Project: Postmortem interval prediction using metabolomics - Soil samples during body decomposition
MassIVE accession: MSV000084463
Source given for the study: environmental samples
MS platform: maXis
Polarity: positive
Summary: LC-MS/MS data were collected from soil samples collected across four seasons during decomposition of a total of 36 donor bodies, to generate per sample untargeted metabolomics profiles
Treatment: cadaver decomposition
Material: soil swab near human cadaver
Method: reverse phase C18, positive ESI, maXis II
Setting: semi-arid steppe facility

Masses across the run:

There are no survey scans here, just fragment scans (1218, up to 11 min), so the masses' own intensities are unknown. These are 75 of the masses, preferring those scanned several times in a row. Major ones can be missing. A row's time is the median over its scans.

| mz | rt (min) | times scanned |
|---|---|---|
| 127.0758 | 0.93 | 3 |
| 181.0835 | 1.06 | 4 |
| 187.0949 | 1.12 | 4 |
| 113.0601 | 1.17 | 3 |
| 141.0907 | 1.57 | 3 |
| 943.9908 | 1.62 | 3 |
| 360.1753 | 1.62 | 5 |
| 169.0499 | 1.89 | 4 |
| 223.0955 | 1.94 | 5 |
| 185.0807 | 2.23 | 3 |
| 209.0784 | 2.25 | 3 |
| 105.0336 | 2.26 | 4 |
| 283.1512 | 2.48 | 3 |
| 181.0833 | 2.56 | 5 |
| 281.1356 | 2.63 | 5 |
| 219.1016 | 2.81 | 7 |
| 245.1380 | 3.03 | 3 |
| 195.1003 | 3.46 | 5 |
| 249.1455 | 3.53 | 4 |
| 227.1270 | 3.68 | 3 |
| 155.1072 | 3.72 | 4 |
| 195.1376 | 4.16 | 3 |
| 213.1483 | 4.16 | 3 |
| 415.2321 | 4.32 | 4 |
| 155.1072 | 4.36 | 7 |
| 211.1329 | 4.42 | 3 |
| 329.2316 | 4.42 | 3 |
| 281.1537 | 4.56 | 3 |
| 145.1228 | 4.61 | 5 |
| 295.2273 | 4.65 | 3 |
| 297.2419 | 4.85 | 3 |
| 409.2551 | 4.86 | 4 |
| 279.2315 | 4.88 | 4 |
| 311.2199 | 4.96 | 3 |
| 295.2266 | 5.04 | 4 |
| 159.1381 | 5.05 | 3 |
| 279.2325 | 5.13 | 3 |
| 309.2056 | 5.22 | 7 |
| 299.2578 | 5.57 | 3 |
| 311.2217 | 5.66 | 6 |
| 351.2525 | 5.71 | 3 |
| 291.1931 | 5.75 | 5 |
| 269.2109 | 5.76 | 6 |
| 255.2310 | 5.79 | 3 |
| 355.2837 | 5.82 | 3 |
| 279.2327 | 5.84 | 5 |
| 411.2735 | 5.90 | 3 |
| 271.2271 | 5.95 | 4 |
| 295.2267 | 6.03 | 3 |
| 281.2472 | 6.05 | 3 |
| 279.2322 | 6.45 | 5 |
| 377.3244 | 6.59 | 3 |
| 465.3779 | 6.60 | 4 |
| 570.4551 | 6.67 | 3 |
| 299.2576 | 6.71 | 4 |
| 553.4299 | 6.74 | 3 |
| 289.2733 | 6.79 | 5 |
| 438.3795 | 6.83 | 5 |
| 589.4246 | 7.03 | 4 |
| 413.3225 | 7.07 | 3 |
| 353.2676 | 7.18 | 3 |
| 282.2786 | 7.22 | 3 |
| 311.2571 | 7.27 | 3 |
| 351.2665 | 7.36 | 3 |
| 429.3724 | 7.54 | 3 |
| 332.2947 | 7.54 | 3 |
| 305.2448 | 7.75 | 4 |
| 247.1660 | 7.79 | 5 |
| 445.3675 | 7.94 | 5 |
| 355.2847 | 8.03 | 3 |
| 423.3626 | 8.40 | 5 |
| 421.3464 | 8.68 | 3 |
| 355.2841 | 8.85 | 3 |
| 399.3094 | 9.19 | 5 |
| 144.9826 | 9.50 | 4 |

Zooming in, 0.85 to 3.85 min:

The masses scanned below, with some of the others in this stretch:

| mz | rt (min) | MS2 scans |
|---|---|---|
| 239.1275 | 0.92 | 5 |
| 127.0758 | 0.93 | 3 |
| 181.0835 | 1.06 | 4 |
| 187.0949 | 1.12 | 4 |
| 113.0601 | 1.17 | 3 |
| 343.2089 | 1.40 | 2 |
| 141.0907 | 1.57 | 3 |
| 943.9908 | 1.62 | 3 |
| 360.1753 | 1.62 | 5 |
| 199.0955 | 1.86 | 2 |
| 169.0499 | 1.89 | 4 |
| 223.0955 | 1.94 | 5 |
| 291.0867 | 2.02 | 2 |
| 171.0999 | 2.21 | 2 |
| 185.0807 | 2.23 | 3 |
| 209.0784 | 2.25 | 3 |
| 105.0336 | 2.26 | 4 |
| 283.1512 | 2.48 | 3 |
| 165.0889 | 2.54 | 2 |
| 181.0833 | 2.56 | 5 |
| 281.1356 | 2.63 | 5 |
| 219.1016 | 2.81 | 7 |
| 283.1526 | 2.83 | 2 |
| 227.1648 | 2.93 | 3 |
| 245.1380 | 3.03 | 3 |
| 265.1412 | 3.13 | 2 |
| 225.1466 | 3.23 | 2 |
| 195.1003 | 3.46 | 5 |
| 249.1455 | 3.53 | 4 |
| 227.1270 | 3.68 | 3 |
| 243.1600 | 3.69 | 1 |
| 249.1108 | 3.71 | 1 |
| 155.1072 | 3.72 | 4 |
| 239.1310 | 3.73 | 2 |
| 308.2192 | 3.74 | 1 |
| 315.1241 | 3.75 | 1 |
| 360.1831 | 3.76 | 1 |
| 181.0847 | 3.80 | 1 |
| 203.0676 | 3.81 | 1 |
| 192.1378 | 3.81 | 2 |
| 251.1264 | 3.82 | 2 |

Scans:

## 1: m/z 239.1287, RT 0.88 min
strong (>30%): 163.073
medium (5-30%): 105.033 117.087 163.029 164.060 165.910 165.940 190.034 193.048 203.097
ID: Composition C13H19O4+; not identified further. This scan alone may not settle the call. Much of the strong signal is not assigned to this ion.

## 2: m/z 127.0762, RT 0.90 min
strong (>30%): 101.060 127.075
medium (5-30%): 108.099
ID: Composition C7H11O2+; not identified further. This scan alone may not settle the call.
Possible structures for C7H10O2 [M+H]+ (probability):
  C=CC1(C)CCC(=O)O1 (0.14)
  none of these (0.86)
Peak formulas, by exact mass:
  127.075 C7H11O2+ (precursor)
  101.060 C5H9O2+ (loss of C2H2)

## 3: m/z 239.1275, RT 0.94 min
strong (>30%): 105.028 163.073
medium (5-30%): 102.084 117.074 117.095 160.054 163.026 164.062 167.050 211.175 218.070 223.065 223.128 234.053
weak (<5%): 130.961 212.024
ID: Composition C13H19O4+; not identified further. This scan alone may not settle the call.

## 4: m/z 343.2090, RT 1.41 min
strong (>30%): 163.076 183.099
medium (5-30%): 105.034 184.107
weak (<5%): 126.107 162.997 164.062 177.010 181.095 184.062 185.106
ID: Composition C16H32NaO6+; not identified further.
Peak formulas, by exact mass:
  163.076 C10H11O2+
  105.034 C7H5O+

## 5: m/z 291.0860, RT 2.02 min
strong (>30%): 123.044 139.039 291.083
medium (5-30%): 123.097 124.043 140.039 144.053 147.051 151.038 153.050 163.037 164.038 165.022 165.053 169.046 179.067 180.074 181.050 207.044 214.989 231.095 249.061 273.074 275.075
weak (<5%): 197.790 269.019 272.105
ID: Ion C15H15O6+, likely [M+H]+ of C15H14O6; structure open. Class: Flavonoids.
Possible structures for C15H14O6 [M+H]+ (probability):
  epicatechin, Oc1cc(O)c2c(c1)OC(c1ccc(O)c(O)c1)C(O)C2 (0.34)
  3`,4,4`,5,7-Pentahydroxyflavan, Oc1cc(O)c2c(c1)OC(c1ccc(O)c(O)c1)CC2O (0.06)
  none of these (0.60)
Peak formulas, by exact mass:
  273.074 C15H13O5+ (loss of H2O)
  181.050 C9H9O4+ (loss of C6H6O2)
  163.037 C9H7O3+ (loss of C6H8O3)
  151.038 C8H7O3+ (loss of C7H8O3)
  139.039 C7H7O3+ (loss of C8H8O3)
  123.044 C7H7O2+ (loss of C8H8O4)

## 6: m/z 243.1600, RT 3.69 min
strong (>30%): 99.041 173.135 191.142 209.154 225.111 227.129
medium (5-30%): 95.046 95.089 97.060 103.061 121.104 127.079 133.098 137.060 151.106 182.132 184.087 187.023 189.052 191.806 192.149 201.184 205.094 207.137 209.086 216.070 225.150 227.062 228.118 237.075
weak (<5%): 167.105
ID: Neutral losses: H2O to 225.150, C3H9N to 184.087. Formula: undetermined. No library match.

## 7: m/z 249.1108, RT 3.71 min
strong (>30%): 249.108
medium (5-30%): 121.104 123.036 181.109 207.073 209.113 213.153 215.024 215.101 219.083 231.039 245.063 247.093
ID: Tentative composition C12H18NaO4+. This ion alone may not settle the call.

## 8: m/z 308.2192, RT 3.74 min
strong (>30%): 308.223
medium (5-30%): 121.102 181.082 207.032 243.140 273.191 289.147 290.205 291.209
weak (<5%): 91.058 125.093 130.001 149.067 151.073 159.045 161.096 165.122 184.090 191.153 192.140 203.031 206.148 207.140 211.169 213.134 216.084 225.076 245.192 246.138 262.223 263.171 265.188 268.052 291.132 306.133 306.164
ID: Tentative composition C18H30NO3+. This scan alone may not settle the call.

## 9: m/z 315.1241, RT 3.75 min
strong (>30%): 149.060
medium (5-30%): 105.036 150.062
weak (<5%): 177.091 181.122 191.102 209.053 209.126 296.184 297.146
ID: Likely Diethylene glycol dibenzoate, O=C(OCCOCCOC(=O)c1ccccc1)c1ccccc1 (C18H18O5, [M+H]+).
Possible structures for C18H18O5 [M+H]+ (probability):
  Diethylene glycol dibenzoate, O=C(OCCOCCOC(=O)c1ccccc1)c1ccccc1 (0.85)
  none of these (0.15)
Peak formulas, by exact mass:
  149.060 C9H9O2+ (*CCOC(=O)c1ccccc1)

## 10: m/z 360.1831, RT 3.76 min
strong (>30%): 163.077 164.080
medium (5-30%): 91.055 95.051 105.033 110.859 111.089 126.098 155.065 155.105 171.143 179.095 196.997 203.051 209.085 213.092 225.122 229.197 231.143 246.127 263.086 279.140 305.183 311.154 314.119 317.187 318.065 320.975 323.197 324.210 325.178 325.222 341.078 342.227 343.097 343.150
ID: Tentative composition C20H26NO5+. This scan alone may not settle the call.

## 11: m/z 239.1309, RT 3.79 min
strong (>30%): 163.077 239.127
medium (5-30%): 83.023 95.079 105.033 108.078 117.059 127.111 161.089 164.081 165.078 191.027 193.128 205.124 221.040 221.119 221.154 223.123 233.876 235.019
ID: Neutral losses: CH2O2 to 193.128. Candidate ion formulas, none certain: C10H23O4S+, score 0.10. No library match.

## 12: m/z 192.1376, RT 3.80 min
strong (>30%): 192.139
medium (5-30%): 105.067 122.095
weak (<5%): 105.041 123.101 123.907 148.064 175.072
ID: Composition C12H18NO+; not identified further. This scan alone may not settle the call.

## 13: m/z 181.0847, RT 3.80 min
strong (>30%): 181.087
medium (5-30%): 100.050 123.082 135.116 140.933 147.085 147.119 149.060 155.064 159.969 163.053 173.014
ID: Tentative composition C10H13O3+. This scan alone may not settle the call.

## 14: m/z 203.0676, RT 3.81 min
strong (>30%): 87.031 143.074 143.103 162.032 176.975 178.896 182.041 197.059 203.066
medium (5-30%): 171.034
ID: Composition C10H12NaO3+; not identified further. This ion alone may not settle the call.

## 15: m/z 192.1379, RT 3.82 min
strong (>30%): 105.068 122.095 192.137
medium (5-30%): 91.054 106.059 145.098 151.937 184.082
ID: Ion C12H18NO+, likely [M+H]+ of C12H17NO; structure open.
Possible structures for C12H17NO [M+H]+ (probability):
  N-Phenethylisobutyramide, CC(C)C(=O)NCCc1ccccc1 (0.10)
  C4 0 N-Acyl 2-phenylethylamine, CCCC(=O)NCCc1ccccc1 (0.03)
  none of these (0.87)
Peak formulas, by exact mass:
  192.137 C12H18NO+ (precursor)
  122.095 C8H12N+ (loss of C4H6O)
  105.068 C8H9+ (loss of C4H9NO)
  91.054 C7H7+ (loss of C5H11NO)

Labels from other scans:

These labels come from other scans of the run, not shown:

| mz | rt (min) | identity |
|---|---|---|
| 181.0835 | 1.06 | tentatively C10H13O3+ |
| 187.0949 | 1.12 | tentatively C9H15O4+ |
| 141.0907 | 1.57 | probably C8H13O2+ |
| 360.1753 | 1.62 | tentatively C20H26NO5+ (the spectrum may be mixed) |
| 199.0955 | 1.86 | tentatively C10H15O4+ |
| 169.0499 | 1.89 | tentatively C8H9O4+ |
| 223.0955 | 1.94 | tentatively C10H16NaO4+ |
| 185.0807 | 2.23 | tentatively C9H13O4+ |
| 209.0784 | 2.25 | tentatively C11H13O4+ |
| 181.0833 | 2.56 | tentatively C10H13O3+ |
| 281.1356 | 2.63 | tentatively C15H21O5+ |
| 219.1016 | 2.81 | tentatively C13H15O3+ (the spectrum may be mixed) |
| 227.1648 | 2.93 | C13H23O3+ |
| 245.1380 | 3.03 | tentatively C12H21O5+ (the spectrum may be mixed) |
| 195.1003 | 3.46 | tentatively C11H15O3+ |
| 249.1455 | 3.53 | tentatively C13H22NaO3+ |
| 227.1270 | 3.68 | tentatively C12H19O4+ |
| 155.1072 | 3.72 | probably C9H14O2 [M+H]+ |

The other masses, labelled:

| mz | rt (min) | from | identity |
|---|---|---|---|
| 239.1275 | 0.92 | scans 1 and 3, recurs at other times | probably C13H19O4+ (the spectrum may be mixed) (perhaps background, or a peak's tail) |
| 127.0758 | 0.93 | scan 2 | probably C7H11O2+ |
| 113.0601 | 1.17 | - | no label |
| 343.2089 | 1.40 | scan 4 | C16H32NaO6+ |
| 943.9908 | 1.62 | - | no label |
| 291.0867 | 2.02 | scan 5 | probably C15H14O6 [M+H]+ |
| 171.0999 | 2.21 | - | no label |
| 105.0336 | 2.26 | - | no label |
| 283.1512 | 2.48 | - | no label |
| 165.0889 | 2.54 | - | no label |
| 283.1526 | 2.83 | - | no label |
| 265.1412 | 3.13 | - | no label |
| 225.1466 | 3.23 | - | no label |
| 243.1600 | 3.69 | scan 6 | no label |
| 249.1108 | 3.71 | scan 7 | tentatively C12H18NaO4+ |
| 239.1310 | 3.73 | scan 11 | no label |
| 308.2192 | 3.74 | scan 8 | tentatively C18H30NO3+ |
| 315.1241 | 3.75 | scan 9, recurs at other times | likely Diethylene glycol dibenzoate, C18H18O5 [M+H]+, usually a lab contaminant (perhaps background, or a peak's tail) |
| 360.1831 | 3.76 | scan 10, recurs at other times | tentatively C20H26NO5+ (perhaps background, or a peak's tail) |
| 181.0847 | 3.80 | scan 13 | tentatively C10H13O3+ |
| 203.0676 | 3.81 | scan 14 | probably C10H12NaO3+ |
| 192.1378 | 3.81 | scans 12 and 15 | probably C12H17NO [M+H]+ |
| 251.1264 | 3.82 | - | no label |